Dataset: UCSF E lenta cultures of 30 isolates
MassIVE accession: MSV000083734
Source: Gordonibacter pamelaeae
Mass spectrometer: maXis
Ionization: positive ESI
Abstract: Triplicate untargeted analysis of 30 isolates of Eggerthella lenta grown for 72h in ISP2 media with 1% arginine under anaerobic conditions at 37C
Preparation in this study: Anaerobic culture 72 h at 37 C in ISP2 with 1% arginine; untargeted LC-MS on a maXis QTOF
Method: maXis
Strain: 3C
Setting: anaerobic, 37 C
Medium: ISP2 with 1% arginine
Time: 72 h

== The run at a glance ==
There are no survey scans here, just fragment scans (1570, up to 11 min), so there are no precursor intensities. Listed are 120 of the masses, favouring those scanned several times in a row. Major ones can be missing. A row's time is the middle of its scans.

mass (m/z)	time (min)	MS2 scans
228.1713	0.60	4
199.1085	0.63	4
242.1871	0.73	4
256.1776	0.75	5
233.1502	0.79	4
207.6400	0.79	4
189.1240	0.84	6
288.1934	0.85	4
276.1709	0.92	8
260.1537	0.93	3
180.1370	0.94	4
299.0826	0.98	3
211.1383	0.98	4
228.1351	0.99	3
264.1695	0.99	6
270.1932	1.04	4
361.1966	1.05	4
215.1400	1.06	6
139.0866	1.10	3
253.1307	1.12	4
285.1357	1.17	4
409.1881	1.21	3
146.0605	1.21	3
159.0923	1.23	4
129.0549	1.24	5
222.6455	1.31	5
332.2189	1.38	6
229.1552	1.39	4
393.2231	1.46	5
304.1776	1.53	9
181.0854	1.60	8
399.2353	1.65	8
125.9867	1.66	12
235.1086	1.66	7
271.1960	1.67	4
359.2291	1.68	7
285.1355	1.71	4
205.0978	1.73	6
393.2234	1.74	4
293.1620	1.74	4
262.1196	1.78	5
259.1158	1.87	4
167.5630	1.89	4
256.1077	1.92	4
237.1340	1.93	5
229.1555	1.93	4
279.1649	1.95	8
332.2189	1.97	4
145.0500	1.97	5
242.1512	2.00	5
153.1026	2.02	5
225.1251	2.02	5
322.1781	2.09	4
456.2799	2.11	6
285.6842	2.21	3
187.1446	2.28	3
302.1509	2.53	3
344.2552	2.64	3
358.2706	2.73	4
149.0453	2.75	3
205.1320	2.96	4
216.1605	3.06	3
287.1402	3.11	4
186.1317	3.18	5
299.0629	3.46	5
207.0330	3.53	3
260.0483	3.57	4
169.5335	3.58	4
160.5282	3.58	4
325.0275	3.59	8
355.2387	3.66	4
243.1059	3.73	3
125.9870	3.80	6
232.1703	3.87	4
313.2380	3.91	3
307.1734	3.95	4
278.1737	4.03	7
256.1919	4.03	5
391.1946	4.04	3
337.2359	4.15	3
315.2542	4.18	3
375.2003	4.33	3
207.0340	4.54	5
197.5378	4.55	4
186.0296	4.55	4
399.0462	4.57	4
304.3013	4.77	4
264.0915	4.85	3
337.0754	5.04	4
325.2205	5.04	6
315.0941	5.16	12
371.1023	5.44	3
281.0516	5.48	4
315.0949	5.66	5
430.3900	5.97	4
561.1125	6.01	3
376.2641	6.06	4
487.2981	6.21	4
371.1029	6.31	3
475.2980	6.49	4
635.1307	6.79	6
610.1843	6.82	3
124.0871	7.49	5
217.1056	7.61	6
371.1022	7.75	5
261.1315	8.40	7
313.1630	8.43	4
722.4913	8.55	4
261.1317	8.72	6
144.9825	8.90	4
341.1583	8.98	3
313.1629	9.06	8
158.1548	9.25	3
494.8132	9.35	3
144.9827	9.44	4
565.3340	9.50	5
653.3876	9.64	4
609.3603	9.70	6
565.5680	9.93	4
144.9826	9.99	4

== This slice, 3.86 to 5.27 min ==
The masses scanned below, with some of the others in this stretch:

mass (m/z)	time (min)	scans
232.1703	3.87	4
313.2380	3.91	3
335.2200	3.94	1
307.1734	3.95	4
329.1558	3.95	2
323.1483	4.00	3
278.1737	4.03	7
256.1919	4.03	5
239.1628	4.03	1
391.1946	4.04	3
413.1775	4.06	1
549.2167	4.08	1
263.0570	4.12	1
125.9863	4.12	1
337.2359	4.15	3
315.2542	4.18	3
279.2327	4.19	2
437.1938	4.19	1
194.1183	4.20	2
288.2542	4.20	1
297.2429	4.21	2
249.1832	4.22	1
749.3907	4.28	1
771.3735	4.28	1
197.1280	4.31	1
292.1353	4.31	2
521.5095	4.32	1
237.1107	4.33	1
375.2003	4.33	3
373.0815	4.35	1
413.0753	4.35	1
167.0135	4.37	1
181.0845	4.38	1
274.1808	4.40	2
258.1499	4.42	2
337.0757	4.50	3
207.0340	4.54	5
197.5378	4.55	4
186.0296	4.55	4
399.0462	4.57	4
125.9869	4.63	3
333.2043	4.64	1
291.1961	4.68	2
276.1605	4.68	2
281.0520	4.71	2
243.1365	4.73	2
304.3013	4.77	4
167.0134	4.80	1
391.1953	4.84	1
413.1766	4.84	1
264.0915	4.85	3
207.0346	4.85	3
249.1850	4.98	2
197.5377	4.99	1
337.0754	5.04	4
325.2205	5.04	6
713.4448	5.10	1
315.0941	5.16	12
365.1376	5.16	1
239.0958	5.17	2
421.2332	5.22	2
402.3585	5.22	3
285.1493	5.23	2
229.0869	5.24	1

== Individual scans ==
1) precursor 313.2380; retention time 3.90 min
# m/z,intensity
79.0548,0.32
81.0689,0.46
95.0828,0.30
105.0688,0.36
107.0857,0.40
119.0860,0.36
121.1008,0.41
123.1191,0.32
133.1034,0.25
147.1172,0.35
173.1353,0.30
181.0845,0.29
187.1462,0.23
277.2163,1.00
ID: Ion C18H33O4+, likely [M+H]+ of C18H32O4; structure open.

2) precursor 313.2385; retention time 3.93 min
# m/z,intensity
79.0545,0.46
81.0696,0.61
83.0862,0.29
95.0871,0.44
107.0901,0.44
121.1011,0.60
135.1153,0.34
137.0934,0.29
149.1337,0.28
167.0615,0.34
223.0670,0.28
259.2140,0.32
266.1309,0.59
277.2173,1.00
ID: Ion formula C18H33O4+; adduct and structure open. Much of the strong signal is not assigned to this ion.

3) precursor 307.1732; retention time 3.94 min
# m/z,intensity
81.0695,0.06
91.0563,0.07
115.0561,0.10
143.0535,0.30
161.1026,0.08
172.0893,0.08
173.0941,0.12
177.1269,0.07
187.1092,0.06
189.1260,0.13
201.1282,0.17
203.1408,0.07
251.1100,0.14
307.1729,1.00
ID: Mass differences fit C4H8 to 251.1100. Low-mass fragments fit 81.0695 C6H9+. Tentative formulas, best first: C18H27O2S+ 0.20. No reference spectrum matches.

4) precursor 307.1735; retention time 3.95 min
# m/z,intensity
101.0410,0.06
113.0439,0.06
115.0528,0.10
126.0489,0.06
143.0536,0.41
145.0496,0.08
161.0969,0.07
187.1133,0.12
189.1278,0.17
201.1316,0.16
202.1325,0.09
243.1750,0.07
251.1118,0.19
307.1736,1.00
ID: Mass differences fit C4H8 to 251.1118. Tentative formulas, best first: C18H27O2S+ 0.38. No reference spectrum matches.

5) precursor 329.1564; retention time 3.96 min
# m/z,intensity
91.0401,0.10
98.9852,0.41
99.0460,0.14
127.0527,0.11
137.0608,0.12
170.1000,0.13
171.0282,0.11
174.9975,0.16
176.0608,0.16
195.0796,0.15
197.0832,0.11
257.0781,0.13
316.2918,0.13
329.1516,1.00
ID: Low-mass fragments fit 137.0608 C8H9O2+, 91.0401 C3H7O3+. Formula: undetermined. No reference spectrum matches.

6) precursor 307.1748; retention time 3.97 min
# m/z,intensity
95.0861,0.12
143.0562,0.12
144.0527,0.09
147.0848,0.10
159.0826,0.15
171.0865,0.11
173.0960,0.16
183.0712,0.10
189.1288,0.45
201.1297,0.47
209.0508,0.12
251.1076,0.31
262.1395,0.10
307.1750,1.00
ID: Low-mass fragments fit 95.0861 C7H11+. Formula: undetermined. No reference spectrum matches.

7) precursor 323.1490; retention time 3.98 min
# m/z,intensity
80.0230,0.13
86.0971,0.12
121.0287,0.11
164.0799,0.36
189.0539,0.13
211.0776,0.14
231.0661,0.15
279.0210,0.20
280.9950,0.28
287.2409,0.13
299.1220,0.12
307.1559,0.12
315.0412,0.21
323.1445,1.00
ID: Low-mass fragments fit 86.0971 C5H12N+. Formula: undetermined. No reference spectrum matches.

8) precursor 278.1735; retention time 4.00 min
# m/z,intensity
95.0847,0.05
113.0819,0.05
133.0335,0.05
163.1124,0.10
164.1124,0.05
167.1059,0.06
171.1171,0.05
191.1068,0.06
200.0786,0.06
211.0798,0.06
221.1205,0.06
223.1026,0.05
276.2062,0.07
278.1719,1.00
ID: Best ion formula, uncertain: C14H25NNaO3+. Another ion of the same compound would help confirm this.

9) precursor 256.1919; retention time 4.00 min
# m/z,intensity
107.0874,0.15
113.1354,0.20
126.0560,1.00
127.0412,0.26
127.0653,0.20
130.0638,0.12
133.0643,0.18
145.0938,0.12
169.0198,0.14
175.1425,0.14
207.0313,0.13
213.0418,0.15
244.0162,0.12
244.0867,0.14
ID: Best ion formula, uncertain: C14H26NO3+. Much of the strong signal is not assigned to this ion.

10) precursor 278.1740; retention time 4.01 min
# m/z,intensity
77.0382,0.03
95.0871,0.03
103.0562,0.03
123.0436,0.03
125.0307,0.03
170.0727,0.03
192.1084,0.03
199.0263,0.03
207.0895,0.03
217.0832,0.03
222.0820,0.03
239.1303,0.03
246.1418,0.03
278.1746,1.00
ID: Best ion formula, uncertain: C16H24NO3+. A better scan would help confirm this.

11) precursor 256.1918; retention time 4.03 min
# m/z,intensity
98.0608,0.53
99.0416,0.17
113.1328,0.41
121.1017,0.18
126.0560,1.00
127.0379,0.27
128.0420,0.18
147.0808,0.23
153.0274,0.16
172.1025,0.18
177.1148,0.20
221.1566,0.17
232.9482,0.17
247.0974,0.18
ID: Ion formula C14H26NO3+; adduct and structure open.

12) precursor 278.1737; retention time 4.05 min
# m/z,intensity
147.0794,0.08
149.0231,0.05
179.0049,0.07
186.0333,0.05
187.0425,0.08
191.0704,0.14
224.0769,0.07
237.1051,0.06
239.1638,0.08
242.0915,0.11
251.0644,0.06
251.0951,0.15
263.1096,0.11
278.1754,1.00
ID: Best ion formula, uncertain: C16H24NO3+. A better scan would help confirm this.

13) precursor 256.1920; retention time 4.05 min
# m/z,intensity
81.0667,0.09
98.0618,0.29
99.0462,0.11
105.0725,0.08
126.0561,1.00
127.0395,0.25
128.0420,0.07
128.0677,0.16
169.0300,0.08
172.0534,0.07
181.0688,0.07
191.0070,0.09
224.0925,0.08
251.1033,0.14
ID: Ion C14H26NO3+, likely [M+H]+ of C14H25NO3; structure open. A better scan would help confirm this.
Peaks:
m/z 126.0561 C6H8NO2+
m/z 127.0395 C6H7O3+

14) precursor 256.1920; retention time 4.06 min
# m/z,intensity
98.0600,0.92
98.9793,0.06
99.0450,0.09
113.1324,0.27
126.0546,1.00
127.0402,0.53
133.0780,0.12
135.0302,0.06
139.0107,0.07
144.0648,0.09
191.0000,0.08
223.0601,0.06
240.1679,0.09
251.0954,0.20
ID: Ion C14H26NO3+, likely [M+H]+ of C14H25NO3; structure open.
Peaks:
m/z 98.0600 C5H8NO+
m/z 99.0450 C5H7O2+
m/z 113.1324 C8H17+
m/z 126.0546 C6H8NO2+
m/z 127.0402 C6H7O3+
m/z 144.0648 C6H10NO3+

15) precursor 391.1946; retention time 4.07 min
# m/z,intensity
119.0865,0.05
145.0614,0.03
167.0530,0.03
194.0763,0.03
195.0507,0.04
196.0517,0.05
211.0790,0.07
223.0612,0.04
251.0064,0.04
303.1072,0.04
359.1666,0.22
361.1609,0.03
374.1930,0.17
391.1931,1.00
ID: Mass differences fit CH4O to 359.1666. Low-mass fragments fit 119.0865 C9H11+. Formula: undetermined. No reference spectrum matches.

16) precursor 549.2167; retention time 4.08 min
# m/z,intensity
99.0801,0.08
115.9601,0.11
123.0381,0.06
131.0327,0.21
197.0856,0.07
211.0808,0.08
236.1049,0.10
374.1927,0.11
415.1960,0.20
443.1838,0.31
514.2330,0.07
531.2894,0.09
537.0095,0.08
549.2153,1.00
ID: Formula: undetermined. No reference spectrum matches.

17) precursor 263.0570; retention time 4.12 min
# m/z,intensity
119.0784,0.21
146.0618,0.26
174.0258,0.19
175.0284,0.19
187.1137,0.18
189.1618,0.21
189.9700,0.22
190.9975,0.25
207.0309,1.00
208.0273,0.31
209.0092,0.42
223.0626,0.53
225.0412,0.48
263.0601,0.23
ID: Reads as siloxane background ion. A better scan would help confirm this.

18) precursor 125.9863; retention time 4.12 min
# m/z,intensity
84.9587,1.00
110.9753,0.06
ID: Reads as inorganic or metal-containing ion.

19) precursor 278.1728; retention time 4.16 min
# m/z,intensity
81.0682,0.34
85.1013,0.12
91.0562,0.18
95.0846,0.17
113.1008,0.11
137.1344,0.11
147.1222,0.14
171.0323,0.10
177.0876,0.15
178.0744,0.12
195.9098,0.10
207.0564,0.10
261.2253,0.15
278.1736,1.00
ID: Comes out with scan 13, and together they fit one molecule, C14H25NO3, as [M+H]+ there and [M+Na]+ here. The ion is then C14H25NNaO3+.

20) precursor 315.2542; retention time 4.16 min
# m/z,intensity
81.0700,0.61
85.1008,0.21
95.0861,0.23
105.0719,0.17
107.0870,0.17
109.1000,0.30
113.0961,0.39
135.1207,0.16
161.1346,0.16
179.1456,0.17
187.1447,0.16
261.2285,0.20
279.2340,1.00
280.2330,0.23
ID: Best ion formula, uncertain: C18H35O4+.
Peaks:
m/z 81.0700 C6H9+
m/z 85.1008 C6H13+
m/z 95.0861 C7H11+
m/z 113.0961 C7H13O+
m/z 279.2340 C18H31O2+ loss of 2 H2O

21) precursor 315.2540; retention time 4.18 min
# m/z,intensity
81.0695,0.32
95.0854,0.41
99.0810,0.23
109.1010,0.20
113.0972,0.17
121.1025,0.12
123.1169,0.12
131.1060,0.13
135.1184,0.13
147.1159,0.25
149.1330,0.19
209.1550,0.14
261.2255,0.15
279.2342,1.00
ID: Ion C18H35O4+, likely [M+H]+ of C18H34O4; structure open.
Candidates for C18H34O4 [M+H]+, with the chance of each:
18-hydroxy-(9,10)-epoxy-octadecanoate, O=C(O)CCCCCCCC1OC1CCCCCCCCO, p=0.10
something else, p=0.90
Peaks:
m/z 81.0695 C6H9+
m/z 95.0854 C7H11+
m/z 99.0810 C6H11O+
m/z 109.1010 C8H13+
m/z 113.0972 C7H13O+
m/z 123.1169 C9H15+
m/z 131.1060 C7H15O2+
m/z 149.1330 C11H17+
m/z 279.2342 C18H31O2+ loss of 2 H2O

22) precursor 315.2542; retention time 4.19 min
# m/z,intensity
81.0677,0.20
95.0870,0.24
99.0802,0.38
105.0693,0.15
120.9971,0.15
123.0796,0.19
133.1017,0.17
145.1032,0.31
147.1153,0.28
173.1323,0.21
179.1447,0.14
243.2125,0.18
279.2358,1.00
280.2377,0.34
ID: Ion C18H35O4+, likely [M+H]+ of C18H34O4; structure open.

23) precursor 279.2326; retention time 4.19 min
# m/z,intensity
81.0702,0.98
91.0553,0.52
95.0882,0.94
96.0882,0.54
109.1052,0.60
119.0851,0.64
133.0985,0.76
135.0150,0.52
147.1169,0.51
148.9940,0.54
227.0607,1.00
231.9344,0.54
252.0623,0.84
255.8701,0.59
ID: Ion formula C18H31O2+; adduct and structure open.

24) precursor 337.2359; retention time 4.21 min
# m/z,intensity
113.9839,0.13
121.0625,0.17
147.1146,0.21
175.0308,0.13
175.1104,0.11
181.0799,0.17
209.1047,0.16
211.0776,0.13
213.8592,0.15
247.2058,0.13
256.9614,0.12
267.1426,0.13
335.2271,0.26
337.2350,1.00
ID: Elutes with scan 21, and together they fit one molecule, C18H34O4, as [M+H]+ there and [M+Na]+ here. So this ion is probably C18H34NaO4+.

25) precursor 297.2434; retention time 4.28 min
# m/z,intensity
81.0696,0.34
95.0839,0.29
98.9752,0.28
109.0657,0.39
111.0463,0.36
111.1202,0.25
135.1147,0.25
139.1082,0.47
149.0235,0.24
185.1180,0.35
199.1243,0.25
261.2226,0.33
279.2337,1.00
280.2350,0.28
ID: Ion formula C18H33O3+; adduct and structure open. Much of the strong signal is not assigned to this ion.

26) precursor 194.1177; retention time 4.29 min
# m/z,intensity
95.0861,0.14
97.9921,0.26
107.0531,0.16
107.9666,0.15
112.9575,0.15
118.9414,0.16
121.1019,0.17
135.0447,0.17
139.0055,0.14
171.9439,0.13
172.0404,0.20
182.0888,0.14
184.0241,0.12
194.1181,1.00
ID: Best ion formula, uncertain: C11H16NO2+.

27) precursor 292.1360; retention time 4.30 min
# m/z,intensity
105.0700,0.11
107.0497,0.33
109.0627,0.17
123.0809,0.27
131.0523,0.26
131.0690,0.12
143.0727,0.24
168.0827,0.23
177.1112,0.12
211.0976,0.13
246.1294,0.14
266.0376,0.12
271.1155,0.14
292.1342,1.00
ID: Mass differences fit CH2O2 to 246.1294. Low-mass fragments fit 123.0809 C8H11O+, 107.0497 C7H7O+, 105.0700 C8H9+. Formula: undetermined. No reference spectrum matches.

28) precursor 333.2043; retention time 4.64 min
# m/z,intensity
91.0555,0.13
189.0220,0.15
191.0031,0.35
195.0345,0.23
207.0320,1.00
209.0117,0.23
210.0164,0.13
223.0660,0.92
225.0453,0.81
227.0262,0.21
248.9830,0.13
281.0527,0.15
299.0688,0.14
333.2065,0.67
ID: Formula: undetermined. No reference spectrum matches.

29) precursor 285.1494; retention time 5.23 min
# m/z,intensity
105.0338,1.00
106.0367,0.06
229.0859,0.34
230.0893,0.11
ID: Ion C18H21O3+, likely [M+H]+ of C18H20O3; structure open.
Candidates for C18H20O3 [M+H]+, with the chance of each:
(2-tert-butyl-4-methoxyphenyl) benzoate, COc1ccc(OC(=O)c2ccccc2)c(C(C)(C)C)c1, p=0.25
something else, p=0.75
Peaks:
m/z 105.0338 C7H5O+
m/z 229.0859 C14H13O3+ loss of C4H8

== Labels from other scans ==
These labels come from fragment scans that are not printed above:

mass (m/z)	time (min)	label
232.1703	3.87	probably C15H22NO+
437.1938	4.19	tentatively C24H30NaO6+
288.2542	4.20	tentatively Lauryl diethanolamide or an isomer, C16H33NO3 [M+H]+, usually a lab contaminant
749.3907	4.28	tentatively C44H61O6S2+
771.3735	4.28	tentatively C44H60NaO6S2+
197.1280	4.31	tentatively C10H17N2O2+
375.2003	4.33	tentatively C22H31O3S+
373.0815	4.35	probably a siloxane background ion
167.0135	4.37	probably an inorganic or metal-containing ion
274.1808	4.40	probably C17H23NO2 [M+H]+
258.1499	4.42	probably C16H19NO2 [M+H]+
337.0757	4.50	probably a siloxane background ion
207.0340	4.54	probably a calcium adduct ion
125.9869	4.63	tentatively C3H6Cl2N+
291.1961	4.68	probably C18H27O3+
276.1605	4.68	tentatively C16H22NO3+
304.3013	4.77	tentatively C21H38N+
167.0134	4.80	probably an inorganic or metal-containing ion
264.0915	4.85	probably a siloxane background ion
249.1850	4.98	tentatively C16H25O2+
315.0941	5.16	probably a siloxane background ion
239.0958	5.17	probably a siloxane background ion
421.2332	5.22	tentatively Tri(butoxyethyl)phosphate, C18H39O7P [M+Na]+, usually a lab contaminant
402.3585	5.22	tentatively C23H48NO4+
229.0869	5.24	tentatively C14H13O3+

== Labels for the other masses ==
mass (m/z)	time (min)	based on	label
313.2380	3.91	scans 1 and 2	probably C18H32O4 [M+H]+
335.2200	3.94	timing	probably [M+Na]+ of the molecule that gives 313.2380 (C18H32O4)
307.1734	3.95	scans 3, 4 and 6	unlabelled
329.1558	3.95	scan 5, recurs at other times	unlabelled (perhaps background, or a peak's tail)
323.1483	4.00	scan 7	unlabelled
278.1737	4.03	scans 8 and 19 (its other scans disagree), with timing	probably [M+Na]+ of the molecule that gives 256.1919 (C14H25NO3)
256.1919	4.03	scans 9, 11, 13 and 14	probably C14H25NO3 [M+H]+
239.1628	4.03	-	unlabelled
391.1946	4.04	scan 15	unlabelled
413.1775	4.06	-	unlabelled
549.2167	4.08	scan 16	unlabelled
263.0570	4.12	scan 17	probably a siloxane background ion
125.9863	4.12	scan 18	probably an inorganic or metal-containing ion
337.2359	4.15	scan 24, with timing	probably [M+Na]+ of the molecule that gives 315.2542 (C18H34O4)
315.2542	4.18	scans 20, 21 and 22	probably C18H34O4 [M+H]+
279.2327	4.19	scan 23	probably C18H31O2+
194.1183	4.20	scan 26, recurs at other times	tentatively C11H16NO2+ (perhaps background, or a peak's tail)
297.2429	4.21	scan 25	probably C18H33O3+ (the spectrum may be mixed)
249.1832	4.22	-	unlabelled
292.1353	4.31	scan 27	unlabelled
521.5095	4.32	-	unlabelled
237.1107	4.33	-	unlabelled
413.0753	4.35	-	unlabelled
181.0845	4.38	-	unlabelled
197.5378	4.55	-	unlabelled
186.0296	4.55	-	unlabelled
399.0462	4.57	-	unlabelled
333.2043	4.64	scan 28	unlabelled
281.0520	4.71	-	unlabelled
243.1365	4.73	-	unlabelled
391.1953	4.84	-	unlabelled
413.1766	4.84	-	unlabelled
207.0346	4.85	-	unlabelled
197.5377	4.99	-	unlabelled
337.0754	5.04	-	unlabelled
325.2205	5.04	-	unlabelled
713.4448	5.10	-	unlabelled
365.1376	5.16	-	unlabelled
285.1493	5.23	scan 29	probably C18H20O3 [M+H]+

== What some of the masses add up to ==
- At 3.91 min, 2 masses probably come from one molecule, C18H32O4: 313.2380 [M+H]+ and 335.2200 [M+Na]+.
- At 4.03 min, 2 masses probably come from one molecule, C14H25NO3: 256.1919 [M+H]+ and 278.1737 [M+Na]+.
- At 4.18 min, 2 masses probably come from one molecule, C18H34O4: 315.2542 [M+H]+ and 337.2359 [M+Na]+.